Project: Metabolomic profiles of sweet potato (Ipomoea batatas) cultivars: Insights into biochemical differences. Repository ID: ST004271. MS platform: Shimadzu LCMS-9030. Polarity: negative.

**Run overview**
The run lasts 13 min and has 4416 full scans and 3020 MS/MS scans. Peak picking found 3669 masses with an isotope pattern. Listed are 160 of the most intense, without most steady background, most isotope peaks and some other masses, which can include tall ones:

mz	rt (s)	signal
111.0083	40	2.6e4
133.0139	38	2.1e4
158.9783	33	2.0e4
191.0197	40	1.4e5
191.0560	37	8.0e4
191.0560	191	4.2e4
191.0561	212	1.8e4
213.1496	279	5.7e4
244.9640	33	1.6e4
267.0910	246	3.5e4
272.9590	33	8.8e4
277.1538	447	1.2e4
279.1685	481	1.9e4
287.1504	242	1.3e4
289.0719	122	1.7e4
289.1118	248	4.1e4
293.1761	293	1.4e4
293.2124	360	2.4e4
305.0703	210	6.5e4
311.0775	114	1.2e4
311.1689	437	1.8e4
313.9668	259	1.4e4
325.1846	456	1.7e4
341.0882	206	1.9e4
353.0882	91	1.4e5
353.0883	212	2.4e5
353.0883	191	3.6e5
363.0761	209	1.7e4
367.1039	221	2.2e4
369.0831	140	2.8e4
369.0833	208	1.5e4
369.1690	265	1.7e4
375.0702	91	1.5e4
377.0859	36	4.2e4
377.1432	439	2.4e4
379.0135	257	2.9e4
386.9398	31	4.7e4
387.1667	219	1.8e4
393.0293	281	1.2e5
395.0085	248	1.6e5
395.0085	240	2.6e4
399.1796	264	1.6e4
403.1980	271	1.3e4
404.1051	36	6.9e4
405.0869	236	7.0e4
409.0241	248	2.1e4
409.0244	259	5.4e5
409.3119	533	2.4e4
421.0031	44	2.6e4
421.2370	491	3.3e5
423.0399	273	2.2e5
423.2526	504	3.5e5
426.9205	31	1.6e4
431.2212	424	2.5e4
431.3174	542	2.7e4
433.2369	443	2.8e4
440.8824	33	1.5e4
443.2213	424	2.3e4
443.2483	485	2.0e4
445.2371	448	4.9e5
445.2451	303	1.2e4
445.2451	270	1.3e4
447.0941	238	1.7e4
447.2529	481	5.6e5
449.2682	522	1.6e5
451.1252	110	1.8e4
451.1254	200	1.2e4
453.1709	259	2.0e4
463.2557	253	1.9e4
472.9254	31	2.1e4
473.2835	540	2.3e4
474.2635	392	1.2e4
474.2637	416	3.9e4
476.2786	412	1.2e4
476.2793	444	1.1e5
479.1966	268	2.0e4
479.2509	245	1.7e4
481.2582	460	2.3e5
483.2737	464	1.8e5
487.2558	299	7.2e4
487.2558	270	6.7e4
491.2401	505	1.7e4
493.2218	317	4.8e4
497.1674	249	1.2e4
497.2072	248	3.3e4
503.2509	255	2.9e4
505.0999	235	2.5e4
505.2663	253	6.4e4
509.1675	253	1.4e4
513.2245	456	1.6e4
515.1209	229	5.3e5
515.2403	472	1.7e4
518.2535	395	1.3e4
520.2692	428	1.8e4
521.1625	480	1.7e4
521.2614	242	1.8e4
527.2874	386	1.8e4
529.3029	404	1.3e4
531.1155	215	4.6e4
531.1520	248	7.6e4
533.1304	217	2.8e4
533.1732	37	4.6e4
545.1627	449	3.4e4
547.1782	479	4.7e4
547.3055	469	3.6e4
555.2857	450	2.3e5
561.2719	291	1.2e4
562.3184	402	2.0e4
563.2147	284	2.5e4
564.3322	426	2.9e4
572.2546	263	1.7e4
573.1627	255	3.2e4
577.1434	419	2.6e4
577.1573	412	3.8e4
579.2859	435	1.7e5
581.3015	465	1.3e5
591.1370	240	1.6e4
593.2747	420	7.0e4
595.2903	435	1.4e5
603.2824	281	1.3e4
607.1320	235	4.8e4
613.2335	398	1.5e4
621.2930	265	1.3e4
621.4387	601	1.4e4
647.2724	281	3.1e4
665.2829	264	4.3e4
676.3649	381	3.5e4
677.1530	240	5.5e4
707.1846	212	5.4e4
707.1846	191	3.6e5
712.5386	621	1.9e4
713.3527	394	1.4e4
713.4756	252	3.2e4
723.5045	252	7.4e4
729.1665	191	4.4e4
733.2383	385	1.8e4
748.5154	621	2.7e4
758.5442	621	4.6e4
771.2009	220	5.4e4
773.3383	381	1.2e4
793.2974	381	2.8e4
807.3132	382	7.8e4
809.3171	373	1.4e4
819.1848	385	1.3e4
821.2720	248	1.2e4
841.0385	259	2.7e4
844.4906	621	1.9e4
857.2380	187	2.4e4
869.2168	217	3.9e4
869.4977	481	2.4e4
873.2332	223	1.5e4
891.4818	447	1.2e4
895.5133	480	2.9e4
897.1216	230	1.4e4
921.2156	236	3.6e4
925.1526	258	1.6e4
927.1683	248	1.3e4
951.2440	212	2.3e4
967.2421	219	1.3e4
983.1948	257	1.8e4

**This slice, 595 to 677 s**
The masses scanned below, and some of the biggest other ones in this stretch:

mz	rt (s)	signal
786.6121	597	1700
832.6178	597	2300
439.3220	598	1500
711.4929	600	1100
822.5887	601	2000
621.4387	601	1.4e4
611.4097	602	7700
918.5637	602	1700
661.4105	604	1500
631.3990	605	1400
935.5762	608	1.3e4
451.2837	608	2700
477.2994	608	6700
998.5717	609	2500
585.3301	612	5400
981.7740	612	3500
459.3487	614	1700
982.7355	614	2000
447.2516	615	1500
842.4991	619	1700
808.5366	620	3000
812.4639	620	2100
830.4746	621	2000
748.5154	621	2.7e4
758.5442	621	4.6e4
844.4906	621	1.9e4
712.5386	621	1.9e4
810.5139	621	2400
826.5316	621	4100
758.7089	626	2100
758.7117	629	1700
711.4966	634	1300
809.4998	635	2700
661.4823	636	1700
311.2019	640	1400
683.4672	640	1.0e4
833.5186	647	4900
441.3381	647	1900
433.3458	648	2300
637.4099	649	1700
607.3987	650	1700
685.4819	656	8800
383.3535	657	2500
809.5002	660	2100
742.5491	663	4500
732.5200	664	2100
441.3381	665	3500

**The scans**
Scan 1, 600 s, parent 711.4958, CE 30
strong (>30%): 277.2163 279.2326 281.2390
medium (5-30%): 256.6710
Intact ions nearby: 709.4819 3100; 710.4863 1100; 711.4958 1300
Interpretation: Ion C40H72O8P-, likely [M-H]- of C40H73O8P; structure open. (p = 0.87). Likely class: Glycerophospholipids.
Peak formulas, by exact mass: 279.2326: C18H31O2-; 277.2163: C18H29O2-

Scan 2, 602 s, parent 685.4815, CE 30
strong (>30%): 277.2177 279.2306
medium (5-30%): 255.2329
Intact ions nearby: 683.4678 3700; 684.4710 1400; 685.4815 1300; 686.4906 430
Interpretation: Composition C38H70O8P-; not identified further.

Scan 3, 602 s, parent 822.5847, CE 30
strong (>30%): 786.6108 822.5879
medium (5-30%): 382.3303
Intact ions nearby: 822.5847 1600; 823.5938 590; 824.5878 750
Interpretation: A weak lead: HexCer 38:1;O4, C44H85NO10, [M+Cl]-. (p = 0.60).
Peak formulas, by exact mass: 822.5879: precursor; 786.6108: C44H84NO10-

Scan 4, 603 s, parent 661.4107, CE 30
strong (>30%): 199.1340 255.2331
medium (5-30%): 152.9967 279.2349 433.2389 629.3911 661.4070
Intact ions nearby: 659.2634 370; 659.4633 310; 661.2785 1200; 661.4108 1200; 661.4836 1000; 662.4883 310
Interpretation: Ion C34H62O10P-, likely [M-H]- of C34H63O10P; structure open. (p = 0.70) The spectrum may be mixed.
Peak formulas, by exact mass: 661.4070: precursor; 255.2331: C16H31O2-; 199.1340: C11H19O3-

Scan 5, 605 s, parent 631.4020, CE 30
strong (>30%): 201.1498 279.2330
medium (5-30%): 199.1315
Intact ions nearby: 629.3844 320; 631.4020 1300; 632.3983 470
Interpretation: Tentative composition C40H55O6-. (p = 0.50).
Peak formulas, by exact mass: 279.2330: C18H31O2-; 201.1498: C11H21O3-

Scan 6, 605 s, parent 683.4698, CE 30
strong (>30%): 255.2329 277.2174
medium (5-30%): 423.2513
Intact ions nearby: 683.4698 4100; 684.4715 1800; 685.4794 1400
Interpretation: Ion C38H68O8P-, likely [M-H]- of C38H69O8P; structure open. (p = 0.98). Likely class: Glycerophospholipids.
Peak formulas, by exact mass: 423.2513: C20H40O7P-; 277.2174: C18H29O2-; 255.2329: C16H31O2-
Candidates for C38H69O8P [M-H]-, with the chance of each: 0.10 CCCCCC=CCC=CCC=CCCCCC(=O)OC(COC(=O)CCCCCCCCCCCCCCC)COP(=O)(O)OC (in silico); 0.07 CCC=CCC=CCC=CCCCCCCCC(=O)OCC(COP(=O)(O)OC)OC(=O)CCCCCCCCCCCCCCC (in silico); 0.83 not listed

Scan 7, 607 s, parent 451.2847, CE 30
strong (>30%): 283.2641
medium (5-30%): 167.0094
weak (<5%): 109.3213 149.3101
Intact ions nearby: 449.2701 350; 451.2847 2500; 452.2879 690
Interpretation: Tentatively CCCCCCCCCCCCCCCCCC(=O)OCC(O)COP(=O)(O)OC or a related isomer (C22H45O7P, [M-H]-). (p = 0.55). Likely class: Glycerophospholipids.
Peak formulas, by exact mass: 283.2641: C18H35O2-

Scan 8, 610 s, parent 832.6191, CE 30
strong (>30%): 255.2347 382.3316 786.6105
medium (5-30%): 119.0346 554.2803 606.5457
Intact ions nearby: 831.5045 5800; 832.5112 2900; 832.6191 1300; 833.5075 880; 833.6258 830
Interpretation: Elutes with scan 3, and the two masses fit one molecule, C44H85NO10, as [M+Cl]- there and [M+HCOO]- here. So this ion is probably C45H86NO12-.
Peak formulas, by exact mass: 786.6105: C44H84NO10-; 606.5457: C38H72NO4-; 382.3316: C23H44NO3-; 119.0346: C4H7O4-

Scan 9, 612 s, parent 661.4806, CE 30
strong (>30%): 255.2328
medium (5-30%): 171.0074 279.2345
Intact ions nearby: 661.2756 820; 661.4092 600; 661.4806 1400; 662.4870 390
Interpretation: [M-H]- of C36H71O8P; probably CCCCCCCCCCCCCCCC(=O)OCC(COP(=O)(O)OC)OC(=O)CCCCCCCCCCCCCCC or a near isomer. (p = 0.81) The spectrum may be mixed.
Peak formulas, by exact mass: 255.2328: C16H31O2-
Candidates for C36H71O8P [M-H]-, with the chance of each: 0.27 CCCCCCCCCCCCCCCC(=O)OCC(COP(=O)(O)OC)OC(=O)CCCCCCCCCCCCCCC; 0.73 not listed

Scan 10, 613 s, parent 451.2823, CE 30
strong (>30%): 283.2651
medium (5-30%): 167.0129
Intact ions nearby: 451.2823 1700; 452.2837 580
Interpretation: Tentatively CCCCCCCCCCCCCCCCCC(=O)OCC(O)COP(=O)(O)OC or a related isomer (C22H45O7P, [M-H]-). (p = 0.55). Likely class: Glycerophospholipids.
Peak formulas, by exact mass: 283.2651: C18H35O2-

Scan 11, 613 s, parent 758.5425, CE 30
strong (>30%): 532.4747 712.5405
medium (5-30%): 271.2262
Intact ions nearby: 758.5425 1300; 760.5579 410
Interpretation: Composition C41H76NO11-; not identified further.

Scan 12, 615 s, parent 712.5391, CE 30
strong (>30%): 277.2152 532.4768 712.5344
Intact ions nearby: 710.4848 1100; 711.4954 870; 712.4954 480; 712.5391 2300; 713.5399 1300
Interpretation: Elutes with scan 11, and together they fit one molecule, C40H75NO9, as [M+HCOO]- there and [M-H]- here. So this ion is probably C40H74NO9-.

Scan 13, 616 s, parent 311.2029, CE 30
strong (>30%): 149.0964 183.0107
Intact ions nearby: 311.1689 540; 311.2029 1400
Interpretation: Ion C21H27O2-, likely [M-H]- of C21H28O2; structure open. (p = 0.78). Likely class: Benzene and substituted derivatives.
Peak formulas, by exact mass: 149.0964: C10H13O-
Candidates for C21H28O2 [M-H]-, with the chance of each: 0.10 2-[(3,5-diethyl-2-hydroxyphenyl)methyl]-4,6-diethylphenol, CCc1cc(CC)c(O)c(Cc2cc(CC)cc(CC)c2O)c1; 0.07 Cc1cc(Cc2cc(C)c(C(C)C)cc2O)c(O)cc1C(C)C; 0.06 2-tert-butyl-6-[(3-tert-butyl-2-hydroxyphenyl)methyl]phenol, CC(C)(C)c1cccc(Cc2cccc(C(C)(C)C)c2O)c1O; 0.06 4-tert-butyl-2-[(5-tert-butyl-2-hydroxyphenyl)methyl]phenol, CC(C)(C)c1ccc(O)c(Cc2cc(C(C)(C)C)ccc2O)c1; 0.71 not listed

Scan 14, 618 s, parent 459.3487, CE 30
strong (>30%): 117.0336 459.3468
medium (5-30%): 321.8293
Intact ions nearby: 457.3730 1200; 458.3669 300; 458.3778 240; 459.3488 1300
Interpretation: Tentative composition C29H47O4-. A better scan would help confirm this. (p = 0.82).
Peak formulas, by exact mass: 459.3468: precursor; 117.0336: C8H5O-
Candidates for C29H48O4 [M-H]-, with the chance of each: 0.25 Eicosanyl caffeate, CCCCCCCCCCCCCCCCCCCCOC(=O)C=Cc1ccc(O)c(O)c1; 0.04 ethyl 3-[4-(2-octyldecoxy)phenyl]-3-oxopropanoate, CCCCCCCCC(CCCCCCCC)COc1ccc(C(=O)CC(=O)OCC)cc1; 0.71 not listed

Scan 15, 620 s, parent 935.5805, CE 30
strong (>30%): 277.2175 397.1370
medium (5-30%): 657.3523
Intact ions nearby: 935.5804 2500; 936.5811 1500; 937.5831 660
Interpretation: Ion C48H89O13P2-, likely [M-H]- of C48H90O13P2; structure open. (p = 0.71). Likely class: Glycerophospholipids.
Peak formulas, by exact mass: 657.3523: C30H59O11P2-; 277.2175: C18H29O2-
Candidates for C48H90O13P2 [M-H]-, with the chance of each: 0.20 CCC=CCC=CCC=CCCCCCCCC(=O)OCC(COP(=O)(O)OCC(O)COP(=O)(O)O)OC(=O)CCCCCCCCCCCCCCCCCCCCCCC; 0.80 not listed

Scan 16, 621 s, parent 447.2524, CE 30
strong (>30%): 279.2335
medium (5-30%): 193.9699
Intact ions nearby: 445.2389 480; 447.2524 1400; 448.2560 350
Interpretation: Tentatively CCCCCC=CCC=CCCCCCCCC(=O)OCC(O)COP(=O)(O)OC or a related isomer (C22H41O7P, [M-H]-). (p = 0.51). Likely class: Glycerophospholipids. A better scan would help confirm this.
Peak formulas, by exact mass: 279.2335: C18H31O2-

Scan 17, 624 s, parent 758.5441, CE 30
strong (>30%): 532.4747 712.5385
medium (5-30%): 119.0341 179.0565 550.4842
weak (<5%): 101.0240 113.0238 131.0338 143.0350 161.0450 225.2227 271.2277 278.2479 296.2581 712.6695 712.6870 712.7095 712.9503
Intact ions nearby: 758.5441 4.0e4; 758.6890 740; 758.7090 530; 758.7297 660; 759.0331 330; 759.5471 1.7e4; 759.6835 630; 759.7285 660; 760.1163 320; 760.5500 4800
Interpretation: Composition C41H76NO11-; not identified further. (p = 1.00). Likely class: Sphingolipids.
Peak formulas, by exact mass: 712.5385: C40H74NO9-; 550.4842: C34H64NO4-; 532.4747: C34H62NO3-; 179.0565: C6H11O6-; 119.0341: C4H7O4-

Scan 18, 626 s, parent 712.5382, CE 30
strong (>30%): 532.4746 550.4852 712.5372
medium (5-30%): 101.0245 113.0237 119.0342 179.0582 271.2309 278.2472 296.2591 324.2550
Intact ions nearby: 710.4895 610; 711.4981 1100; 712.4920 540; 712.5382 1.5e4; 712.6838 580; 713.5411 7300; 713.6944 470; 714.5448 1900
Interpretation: This mass peaks at the same time as that of scan 11, and the two masses fit one molecule, C40H75NO9, as [M+HCOO]- there and [M-H]- here. The ion is then C40H74NO9-.
Peak formulas, by exact mass: 712.5372: precursor; 550.4852: C34H64NO4-; 532.4746: C34H62NO3-; 324.2550: C19H34NO3-; 296.2591: C18H34NO2-; 119.0342: C4H7O4-; 113.0237: C5H5O3-; 101.0245: C4H5O3-

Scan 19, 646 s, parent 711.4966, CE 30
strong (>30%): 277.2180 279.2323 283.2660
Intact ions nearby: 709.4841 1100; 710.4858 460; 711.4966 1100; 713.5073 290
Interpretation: Tentatively CCC=CCC=CCC=CCCCCCCCC(=O)OC(COC(=O)CCCCCCCCCCCCCCCCC)COP(=O)(O)OC or a related isomer (C40H73O8P, [M-H]-). (p = 0.50). Likely class: Glycerophospholipids.
Peak formulas, by exact mass: 279.2323: C18H31O2-; 277.2180: C18H29O2-

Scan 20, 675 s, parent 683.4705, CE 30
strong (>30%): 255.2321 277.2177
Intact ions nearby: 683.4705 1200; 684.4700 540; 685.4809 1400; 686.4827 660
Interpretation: Ion C38H68O8P-, likely [M-H]- of C38H69O8P; structure open. (p = 0.98). Likely class: Glycerophospholipids.
Peak formulas, by exact mass: 277.2177: C18H29O2-; 255.2321: C16H31O2-
Candidates for C38H69O8P [M-H]-, with the chance of each: 0.10 CCCCCC=CCC=CCC=CCCCCC(=O)OC(COC(=O)CCCCCCCCCCCCCCC)COP(=O)(O)OC (in silico); 0.07 CCC=CCC=CCC=CCCCCCCCC(=O)OCC(COP(=O)(O)OC)OC(=O)CCCCCCCCCCCCCCC (in silico); 0.83 not listed

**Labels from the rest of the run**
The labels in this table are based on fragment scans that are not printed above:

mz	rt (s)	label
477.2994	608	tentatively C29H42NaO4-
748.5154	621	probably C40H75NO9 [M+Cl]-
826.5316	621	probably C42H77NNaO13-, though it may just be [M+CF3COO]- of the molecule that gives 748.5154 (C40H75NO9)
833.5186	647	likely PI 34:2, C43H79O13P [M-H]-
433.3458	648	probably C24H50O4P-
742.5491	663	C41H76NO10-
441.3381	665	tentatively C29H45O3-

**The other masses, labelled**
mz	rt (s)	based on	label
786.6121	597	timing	probably [M-H]- of the molecule that gives 822.5887 (tentatively HexCer 38:1;O4)
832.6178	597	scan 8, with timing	probably [M+HCOO]- of the molecule that gives 822.5887 (tentatively HexCer 38:1;O4)
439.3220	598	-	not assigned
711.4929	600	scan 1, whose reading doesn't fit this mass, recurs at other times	not assigned (perhaps background, or a peak's tail)
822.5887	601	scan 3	tentatively HexCer 38:1;O4, C44H85NO10 [M+Cl]-
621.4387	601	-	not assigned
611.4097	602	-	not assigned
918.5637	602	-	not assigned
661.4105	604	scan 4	probably C34H63O10P [M-H]- (the spectrum may be mixed)
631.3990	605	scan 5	tentatively C40H55O6-
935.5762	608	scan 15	probably C48H90O13P2 [M-H]-
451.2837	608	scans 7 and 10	tentatively CCCCCCCCCCCCCCCCCC(=O)OCC(O)COP(=O)(O)OC or an isomer, C22H45O7P [M-H]-
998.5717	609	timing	probably [M+NO3]- of the molecule that gives 935.5762 (C48H90O13P2)
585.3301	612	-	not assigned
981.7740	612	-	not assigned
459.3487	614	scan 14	tentatively C29H47O4-
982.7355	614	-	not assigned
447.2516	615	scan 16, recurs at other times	tentatively CCCCCC=CCC=CCCCCCCCC(=O)OCC(O)COP(=O)(O)OC or an isomer, C22H41O7P [M-H]- (perhaps background, or a peak's tail)
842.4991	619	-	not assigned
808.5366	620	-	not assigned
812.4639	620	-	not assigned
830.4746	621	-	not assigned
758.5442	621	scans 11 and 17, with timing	probably [M+HCOO]- of the molecule that gives 748.5154 (C40H75NO9)
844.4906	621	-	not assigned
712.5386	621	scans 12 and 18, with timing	probably [M-H]- of the molecule that gives 748.5154 (C40H75NO9)
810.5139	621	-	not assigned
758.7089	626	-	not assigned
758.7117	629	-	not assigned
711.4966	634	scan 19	tentatively CCC=CCC=CCC=CCCCCCCCC(=O)OC(COC(=O)CCCCCCCCCCCCCCCCC)COP(=O)(O)OC or an isomer, C40H73O8P [M-H]-
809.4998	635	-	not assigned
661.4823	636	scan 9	likely CCCCCCCCCCCCCCCC(=O)OCC(COP(=O)(O)OC)OC(=O)CCCCCCCCCCCCCCC or an isomer, C36H71O8P [M-H]- (the spectrum may be mixed)
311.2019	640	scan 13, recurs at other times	probably C21H28O2 [M-H]- (perhaps background, or a peak's tail)
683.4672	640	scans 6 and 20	probably C38H69O8P [M-H]-
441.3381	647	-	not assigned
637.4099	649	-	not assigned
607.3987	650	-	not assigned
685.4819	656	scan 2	probably C38H70O8P-
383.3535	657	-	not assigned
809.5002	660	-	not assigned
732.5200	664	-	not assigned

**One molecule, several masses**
- At 601 s, 3 masses probably come from one molecule, tentatively HexCer 38:1;O4 (C44H85NO10): 822.5887 [M+Cl]-, 786.6121 [M-H]- and 832.6178 [M+HCOO]-.
- At 608 s, 2 masses probably come from one molecule, C48H90O13P2: 935.5762 [M-H]- and 998.5717 [M+NO3]-.
- At 621 s, 3 masses probably come from one molecule, C40H75NO9: 748.5154 [M+Cl]-, 712.5386 [M-H]- and 758.5442 [M+HCOO]-.